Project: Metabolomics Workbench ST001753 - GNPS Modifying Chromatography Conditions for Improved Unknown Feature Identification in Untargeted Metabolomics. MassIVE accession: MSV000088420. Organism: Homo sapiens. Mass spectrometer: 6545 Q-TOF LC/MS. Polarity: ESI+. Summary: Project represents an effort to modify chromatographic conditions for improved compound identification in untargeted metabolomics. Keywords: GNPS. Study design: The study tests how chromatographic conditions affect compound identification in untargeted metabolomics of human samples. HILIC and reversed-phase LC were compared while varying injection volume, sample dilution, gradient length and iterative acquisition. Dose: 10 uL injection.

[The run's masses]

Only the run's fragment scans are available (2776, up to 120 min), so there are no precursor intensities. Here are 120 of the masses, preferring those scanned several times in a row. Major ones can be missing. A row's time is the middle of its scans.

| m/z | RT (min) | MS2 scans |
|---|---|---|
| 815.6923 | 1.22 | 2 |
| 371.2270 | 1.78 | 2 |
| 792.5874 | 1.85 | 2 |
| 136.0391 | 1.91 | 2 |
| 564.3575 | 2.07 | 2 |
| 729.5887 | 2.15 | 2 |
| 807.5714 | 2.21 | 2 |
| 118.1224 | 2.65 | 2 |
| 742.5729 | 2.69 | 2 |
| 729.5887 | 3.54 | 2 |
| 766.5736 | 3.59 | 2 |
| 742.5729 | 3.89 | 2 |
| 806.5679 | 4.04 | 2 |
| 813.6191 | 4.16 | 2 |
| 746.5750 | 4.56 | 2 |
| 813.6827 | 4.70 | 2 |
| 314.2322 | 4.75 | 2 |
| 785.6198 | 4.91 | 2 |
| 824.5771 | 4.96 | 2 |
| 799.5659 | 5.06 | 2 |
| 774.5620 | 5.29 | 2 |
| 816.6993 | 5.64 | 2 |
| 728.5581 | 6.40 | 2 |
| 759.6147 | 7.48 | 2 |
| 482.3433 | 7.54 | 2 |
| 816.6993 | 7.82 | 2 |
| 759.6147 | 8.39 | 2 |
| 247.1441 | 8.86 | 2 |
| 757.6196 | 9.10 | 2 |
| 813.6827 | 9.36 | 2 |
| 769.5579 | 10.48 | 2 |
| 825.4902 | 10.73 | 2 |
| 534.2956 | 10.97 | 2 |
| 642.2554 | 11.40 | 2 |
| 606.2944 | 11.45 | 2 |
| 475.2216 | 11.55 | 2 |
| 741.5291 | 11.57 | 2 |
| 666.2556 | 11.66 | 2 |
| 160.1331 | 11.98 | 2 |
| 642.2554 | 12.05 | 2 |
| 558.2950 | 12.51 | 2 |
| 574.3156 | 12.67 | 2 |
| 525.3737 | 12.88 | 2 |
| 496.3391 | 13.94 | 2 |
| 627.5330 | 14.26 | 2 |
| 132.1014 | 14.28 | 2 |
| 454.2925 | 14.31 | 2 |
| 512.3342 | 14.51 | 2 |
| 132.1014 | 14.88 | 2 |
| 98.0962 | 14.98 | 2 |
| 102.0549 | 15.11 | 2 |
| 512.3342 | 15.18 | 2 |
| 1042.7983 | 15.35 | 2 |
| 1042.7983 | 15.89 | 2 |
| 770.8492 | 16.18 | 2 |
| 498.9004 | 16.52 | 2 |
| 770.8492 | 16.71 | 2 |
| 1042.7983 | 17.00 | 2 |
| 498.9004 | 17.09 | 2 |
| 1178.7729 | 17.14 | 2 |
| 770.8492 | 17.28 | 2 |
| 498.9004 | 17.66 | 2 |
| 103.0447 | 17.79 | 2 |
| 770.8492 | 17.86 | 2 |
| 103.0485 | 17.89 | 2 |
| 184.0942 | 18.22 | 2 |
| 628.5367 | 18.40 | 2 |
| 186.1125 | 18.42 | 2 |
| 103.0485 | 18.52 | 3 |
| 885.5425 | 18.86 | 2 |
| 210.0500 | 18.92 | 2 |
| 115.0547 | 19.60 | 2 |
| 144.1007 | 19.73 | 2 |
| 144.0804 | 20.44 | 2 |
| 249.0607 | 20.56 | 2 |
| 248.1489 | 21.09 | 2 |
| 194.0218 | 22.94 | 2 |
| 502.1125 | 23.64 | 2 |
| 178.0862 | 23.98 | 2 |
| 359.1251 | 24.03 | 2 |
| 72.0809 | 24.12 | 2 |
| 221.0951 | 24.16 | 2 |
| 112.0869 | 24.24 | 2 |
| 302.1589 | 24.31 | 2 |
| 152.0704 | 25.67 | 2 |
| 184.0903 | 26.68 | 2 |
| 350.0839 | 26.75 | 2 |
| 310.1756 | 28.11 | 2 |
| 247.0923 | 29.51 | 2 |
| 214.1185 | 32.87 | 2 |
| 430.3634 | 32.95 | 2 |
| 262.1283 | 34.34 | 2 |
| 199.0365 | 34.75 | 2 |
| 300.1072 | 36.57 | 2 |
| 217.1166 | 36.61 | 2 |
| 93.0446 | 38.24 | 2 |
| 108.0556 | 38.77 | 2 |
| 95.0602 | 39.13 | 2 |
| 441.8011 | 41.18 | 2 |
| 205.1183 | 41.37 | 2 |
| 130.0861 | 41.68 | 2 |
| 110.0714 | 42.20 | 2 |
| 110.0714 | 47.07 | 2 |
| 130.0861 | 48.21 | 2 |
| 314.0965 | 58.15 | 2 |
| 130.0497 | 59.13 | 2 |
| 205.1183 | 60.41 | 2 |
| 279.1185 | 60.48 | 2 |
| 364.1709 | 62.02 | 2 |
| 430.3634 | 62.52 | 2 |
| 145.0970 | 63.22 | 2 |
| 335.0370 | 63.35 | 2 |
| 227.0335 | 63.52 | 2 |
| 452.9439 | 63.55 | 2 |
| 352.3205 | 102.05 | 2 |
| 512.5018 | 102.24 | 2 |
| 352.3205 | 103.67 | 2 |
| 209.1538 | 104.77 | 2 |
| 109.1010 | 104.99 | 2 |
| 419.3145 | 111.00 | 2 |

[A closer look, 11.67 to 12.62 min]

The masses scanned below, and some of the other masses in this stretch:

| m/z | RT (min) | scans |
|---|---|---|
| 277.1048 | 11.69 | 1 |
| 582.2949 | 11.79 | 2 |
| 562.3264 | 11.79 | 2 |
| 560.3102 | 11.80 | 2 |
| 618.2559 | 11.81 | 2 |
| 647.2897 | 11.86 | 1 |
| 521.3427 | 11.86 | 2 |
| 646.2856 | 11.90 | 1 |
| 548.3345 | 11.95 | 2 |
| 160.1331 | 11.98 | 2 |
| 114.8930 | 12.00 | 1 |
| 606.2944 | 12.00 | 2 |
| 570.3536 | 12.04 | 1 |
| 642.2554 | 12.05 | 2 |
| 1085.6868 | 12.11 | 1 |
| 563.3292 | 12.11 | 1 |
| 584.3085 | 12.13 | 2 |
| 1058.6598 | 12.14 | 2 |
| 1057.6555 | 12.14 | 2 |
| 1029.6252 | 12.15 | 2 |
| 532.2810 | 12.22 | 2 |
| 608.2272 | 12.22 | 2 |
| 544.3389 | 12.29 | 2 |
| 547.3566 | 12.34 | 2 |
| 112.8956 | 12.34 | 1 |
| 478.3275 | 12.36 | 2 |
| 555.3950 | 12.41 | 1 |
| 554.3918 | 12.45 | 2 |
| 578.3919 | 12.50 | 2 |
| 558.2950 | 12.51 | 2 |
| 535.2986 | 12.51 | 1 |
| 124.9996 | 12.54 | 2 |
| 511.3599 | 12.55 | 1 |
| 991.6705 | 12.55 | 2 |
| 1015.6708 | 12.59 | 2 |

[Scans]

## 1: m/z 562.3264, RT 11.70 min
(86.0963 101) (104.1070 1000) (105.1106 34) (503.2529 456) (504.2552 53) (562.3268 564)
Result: A weak lead: LPC 18:0, C26H54NO7P, [M+K]+.
Assigned peaks:
- m/z 562.3268 C26H54KNO7P+ precursor
- m/z 503.2529 C23H45KO7P+ (loss of C3H9N)
- m/z 104.1070 C5H14NO+
- m/z 86.0963 C5H12N+

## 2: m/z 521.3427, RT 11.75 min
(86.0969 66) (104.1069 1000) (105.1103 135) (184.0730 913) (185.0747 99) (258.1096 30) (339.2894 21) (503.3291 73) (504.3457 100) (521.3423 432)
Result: A weak lead: LPC 18:2, C26H50NO7P, [M+H]+. The selected precursor is its M+1 isotope peak.

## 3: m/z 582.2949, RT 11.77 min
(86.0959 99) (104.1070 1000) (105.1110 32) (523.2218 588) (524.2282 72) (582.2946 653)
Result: A weak lead: LPC 20:4, C28H50NO7P, [M+K]+. This ion alone may not settle the call.
Assigned peaks:
- m/z 582.2946 C28H50KNO7P+ precursor
- m/z 523.2218 C25H41KO7P+ (loss of C3H9N)
- m/z 104.1070 C5H14NO+
- m/z 86.0959 C5H12N+

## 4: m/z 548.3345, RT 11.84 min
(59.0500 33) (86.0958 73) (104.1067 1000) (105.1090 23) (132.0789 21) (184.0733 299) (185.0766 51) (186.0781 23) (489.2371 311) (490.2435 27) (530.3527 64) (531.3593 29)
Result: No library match. No confident formula. Low-mass fragments fit 104.1067 C5H14NO+, 86.0958 C5H12N+. Possible markers: 104.1067 (choline).

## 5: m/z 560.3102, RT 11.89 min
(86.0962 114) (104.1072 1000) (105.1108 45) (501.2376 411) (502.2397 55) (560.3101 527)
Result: Probably LPC 18:1, C26H52NO7P, as [M+K]+.
Assigned peaks:
- m/z 560.3101 C26H52KNO7P+ precursor
- m/z 501.2376 C23H43KO7P+ (loss of C3H9N)
- m/z 104.1072 C5H14NO+
- m/z 86.0962 C5H12N+

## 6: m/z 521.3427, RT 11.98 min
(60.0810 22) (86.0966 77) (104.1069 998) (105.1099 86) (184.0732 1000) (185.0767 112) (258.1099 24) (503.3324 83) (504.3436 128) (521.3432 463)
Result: Probably LPC 18:2, C26H50NO7P, as [M+H]+. The selected precursor is its M+1 isotope peak.

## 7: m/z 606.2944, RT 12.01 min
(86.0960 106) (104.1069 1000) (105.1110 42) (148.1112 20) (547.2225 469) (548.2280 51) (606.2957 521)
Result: A weak lead: LPC 22:6, C30H50NO7P, [M+K]+. This ion alone may not settle the call.
Assigned peaks:
- m/z 606.2957 C30H50KNO7P+ precursor
- m/z 547.2225 C27H41KO7P+ (loss of C3H9N)
- m/z 104.1069 C5H14NO+
- m/z 86.0960 C5H12N+

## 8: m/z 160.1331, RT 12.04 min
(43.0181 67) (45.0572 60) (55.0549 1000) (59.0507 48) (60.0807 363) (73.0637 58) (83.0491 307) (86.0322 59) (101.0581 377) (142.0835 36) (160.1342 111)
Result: Tentatively 5-Aminovaleric acid betaine, C[N+](C)(C)CCCCC(=O)[O-] (C8H18NO2, [M]+).
Chance of each structure for C8H17NO2 [M]+:
- 5-Aminovaleric acid betaine, C[N+](C)(C)CCCCC(=O)[O-] (0.69)
- 4-aminovaleric acid betaine, CC(CCC(=O)[O-])[N+](C)(C)C (0.05)
- other (0.26)
Assigned peaks:
- m/z 160.1342 C8H18NO2+ precursor
- m/z 83.0491 C5H7O+
- m/z 73.0637 C4H9O+ (loss of C4H9NO)
- m/z 60.0807 C3H10N+
- m/z 55.0549 C4H7+
- m/z 43.0181 C2H3O+

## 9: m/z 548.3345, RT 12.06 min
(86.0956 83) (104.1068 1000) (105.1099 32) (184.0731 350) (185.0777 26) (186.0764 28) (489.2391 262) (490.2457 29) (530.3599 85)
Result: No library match. No confident formula. Low-mass fragments fit 104.1068 C5H14NO+, 86.0956 C5H12N+. Possible markers: 104.1068 (choline).

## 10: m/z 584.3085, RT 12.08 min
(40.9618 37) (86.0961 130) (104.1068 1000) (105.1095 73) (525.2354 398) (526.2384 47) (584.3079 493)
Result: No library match. Ranked ion formulas (unconfirmed): C26H50NO11S+ 0.61. Losses from the precursor: C3H9N to 525.2354. Low-mass fragments fit 104.1068 C5H14NO+, 86.0961 C5H12N+. Possible markers: 104.1068 (choline).

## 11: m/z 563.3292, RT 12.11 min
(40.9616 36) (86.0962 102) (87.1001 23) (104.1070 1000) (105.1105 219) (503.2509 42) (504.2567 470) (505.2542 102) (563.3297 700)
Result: A weak lead: LPC 18:0, C26H54NO7P, [M+K]+. The selected precursor is its M+1 isotope peak.

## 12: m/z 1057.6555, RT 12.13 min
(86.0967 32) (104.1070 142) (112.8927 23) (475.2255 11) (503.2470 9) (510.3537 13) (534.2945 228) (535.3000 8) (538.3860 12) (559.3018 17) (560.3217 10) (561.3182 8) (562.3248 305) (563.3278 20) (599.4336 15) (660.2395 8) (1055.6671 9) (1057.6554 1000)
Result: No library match. No confident formula. Low-mass fragments fit 104.1070 C5H14NO+, 86.0967 C5H12N+. Possible markers: 104.1070 (choline).

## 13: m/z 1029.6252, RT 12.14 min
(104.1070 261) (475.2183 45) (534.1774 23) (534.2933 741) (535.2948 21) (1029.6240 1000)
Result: Ion formula probably C48H100KN2O14P2+. This ion alone may not settle the call.

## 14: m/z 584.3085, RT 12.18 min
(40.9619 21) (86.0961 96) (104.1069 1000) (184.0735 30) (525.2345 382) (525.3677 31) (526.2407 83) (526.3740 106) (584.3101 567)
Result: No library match. No confident formula. Losses from the precursor: C3H9N to 525.2345. Low-mass fragments fit 104.1069 C5H14NO+, 86.0961 C5H12N+. Possible markers: 104.1069 (choline).

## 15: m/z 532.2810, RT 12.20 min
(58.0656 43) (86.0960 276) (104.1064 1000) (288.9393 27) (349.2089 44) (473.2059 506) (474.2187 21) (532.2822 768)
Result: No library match. No confident formula. Low-mass fragments fit 104.1064 C5H14NO+, 86.0960 C5H12N+. Possible markers: 104.1064 (choline), 86.0960 (leucine or isoleucine immonium).

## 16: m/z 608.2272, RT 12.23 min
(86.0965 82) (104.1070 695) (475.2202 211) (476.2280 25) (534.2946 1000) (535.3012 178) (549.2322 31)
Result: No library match. No confident formula. Low-mass fragments fit 104.1070 C5H14NO+, 86.0965 C5H12N+. Possible markers: 104.1070 (choline).

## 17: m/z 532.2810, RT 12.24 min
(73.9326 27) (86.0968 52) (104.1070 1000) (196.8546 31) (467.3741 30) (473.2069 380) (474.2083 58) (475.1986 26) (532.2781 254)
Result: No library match. No confident formula. Losses from the precursor: C3H9N to 473.2069. Low-mass fragments fit 104.1070 C5H14NO+, 86.0968 C5H12N+. Possible markers: 104.1070 (choline).

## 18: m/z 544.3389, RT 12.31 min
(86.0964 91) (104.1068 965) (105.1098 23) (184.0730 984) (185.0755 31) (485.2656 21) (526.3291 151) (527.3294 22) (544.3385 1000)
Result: A weak lead: LPC 20:4, C28H50NO7P, [M+H]+.
Assigned peaks:
- m/z 544.3385 C28H51NO7P+ precursor
- m/z 526.3291 C28H49NO6P+ (loss of H2O)
- m/z 184.0730 C5H15NO4P+
- m/z 104.1068 C5H14NO+
- m/z 86.0964 C5H12N+

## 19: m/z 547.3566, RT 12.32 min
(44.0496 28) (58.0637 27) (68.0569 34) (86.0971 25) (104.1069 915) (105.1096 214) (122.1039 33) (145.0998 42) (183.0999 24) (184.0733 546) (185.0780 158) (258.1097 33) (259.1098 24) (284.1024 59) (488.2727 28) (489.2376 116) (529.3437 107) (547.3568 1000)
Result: A weak lead: LPC 20:3, C28H52NO7P, [M+H]+. The selected precursor is its M+1 isotope peak.

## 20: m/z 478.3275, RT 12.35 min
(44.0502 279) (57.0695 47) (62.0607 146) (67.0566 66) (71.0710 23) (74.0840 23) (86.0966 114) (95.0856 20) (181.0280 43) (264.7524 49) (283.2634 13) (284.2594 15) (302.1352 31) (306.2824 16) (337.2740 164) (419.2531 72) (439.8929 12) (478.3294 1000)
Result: Ion formula probably C24H49NO6P+. A better scan would help confirm this.
Assigned peaks:
- m/z 478.3294 C24H49NO6P+ precursor
- m/z 337.2740 C21H37O3+
- m/z 283.2634 C18H35O2+
- m/z 95.0856 C7H11+
- m/z 86.0966 C5H12N+
- m/z 62.0607 C2H8NO+
- m/z 57.0695 C4H9+
- m/z 44.0502 C2H6N+

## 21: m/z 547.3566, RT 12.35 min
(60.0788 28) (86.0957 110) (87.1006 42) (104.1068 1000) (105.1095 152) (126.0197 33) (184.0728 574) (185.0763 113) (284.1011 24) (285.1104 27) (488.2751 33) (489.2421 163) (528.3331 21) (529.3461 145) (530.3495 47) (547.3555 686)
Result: A weak lead: LPC 20:3, C28H52NO7P, [M+H]+. The selected precursor is its M+1 isotope peak.

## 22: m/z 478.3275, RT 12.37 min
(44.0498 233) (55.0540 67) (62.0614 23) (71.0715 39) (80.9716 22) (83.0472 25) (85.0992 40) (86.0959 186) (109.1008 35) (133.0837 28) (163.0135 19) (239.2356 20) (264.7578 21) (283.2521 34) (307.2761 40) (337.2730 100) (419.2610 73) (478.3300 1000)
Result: C24H49NO6P+; most likely C24H48NO6P as [M+H]+. No structure assigned. Class: Glycerophospholipids. A better scan would help confirm this.
Assigned peaks:
- m/z 478.3300 C24H49NO6P+ precursor
- m/z 337.2730 C21H37O3+
- m/z 109.1008 C8H13+
- m/z 86.0959 C5H12N+
- m/z 55.0540 C4H7+
- m/z 44.0498 C2H6N+

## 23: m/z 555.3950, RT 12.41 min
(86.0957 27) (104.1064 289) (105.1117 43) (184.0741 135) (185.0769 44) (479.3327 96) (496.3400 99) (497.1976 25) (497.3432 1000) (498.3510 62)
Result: Ion formula probably C26H57N3O7P+. The selected precursor is its M+1 isotope peak.

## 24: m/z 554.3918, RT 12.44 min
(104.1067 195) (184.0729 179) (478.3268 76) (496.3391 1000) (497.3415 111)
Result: Ion formula probably C26H57N3O7P+. A better scan would help confirm this.
Assigned peaks:
- m/z 496.3391 C24H51NO7P+ (loss of C2H6N2)
- m/z 478.3268 C24H49NO6P+ (loss of C2H8N2O)
- m/z 184.0729 C5H15NO4P+
- m/z 104.1067 C5H14NO+

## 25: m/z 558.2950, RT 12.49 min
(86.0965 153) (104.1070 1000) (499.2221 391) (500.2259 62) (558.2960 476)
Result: A weak lead: LPC 18:2, C26H50NO7P, [M+K]+.
Assigned peaks:
- m/z 558.2960 C26H50KNO7P+ precursor
- m/z 499.2221 C23H41KO7P+ (loss of C3H9N)
- m/z 104.1070 C5H14NO+
- m/z 86.0965 C5H12N+

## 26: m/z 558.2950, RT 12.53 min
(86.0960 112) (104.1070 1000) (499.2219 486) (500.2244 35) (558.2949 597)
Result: A weak lead: LPC 18:2, C26H50NO7P, [M+K]+.
Assigned peaks:
- m/z 558.2949 C26H50KNO7P+ precursor
- m/z 499.2219 C23H41KO7P+ (loss of C3H9N)
- m/z 104.1070 C5H14NO+
- m/z 86.0960 C5H12N+

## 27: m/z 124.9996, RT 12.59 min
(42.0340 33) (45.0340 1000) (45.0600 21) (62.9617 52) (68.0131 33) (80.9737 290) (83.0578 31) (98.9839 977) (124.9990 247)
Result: C2H6O4P+; most likely C2H5O4P as [M+H]+. No structure assigned.
Chance of each structure:
- O=P1(O)OCCO1 as [M+H]+ (0.39)
- 2-Hydroxyethyl phosphate, O=P(O)(O)OCCO as [M+H-H2O]+ (0.08)
- other (0.53)
Assigned peaks:
- m/z 124.9990 C2H6O4P+ precursor
- m/z 98.9839 H4O4P+ (loss of C2H2)
- m/z 80.9737 H2O3P+ (loss of C2H4O)
- m/z 45.0340 C2H5O+ (loss of HPO3)

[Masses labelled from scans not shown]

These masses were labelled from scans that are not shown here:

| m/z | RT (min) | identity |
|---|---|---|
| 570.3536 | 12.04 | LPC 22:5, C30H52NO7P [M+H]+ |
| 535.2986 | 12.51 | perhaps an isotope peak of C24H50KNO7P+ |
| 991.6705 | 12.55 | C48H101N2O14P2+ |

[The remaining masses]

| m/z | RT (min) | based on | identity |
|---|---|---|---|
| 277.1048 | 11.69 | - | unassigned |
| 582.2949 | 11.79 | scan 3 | tentatively LPC 20:4, C28H50NO7P [M+K]+ |
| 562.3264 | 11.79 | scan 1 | tentatively LPC 18:0, C26H54NO7P [M+K]+ |
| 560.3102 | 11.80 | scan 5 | likely LPC 18:1, C26H52NO7P [M+K]+ |
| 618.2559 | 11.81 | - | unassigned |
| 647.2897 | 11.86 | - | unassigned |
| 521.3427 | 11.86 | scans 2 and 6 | perhaps an isotope peak of C26H51NO7P+ |
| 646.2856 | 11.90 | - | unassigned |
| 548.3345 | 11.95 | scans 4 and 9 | unassigned |
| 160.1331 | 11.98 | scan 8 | tentatively 5-Aminovaleric acid betaine, C8H18NO2 [M]+ |
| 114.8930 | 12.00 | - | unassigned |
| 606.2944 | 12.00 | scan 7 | tentatively LPC 22:6, C30H50NO7P [M+K]+ |
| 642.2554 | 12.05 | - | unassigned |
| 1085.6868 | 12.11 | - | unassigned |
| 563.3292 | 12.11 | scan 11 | perhaps an isotope peak of C26H54KNO7P+ |
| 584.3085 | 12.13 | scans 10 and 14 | unassigned |
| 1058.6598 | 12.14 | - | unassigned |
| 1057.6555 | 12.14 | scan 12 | unassigned |
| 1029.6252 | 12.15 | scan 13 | tentatively C48H100KN2O14P2+ |
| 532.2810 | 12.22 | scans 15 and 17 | unassigned |
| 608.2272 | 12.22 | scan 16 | unassigned |
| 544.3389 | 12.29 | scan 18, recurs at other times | tentatively LPC 20:4, C28H50NO7P [M+H]+ (perhaps background, or a peak's tail) |
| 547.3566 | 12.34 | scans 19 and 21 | perhaps an isotope peak of C28H53NO7P+ |
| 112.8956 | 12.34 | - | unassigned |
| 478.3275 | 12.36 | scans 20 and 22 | probably C24H48NO6P [M+H]+ |
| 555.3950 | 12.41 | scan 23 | perhaps an isotope peak of C26H57N3O7P+ |
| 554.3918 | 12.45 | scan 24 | tentatively C26H57N3O7P+ |
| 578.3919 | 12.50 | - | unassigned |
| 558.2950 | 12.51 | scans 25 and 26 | tentatively LPC 18:2, C26H50NO7P [M+K]+ |
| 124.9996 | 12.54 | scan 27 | probably C2H5O4P [M+H]+ |
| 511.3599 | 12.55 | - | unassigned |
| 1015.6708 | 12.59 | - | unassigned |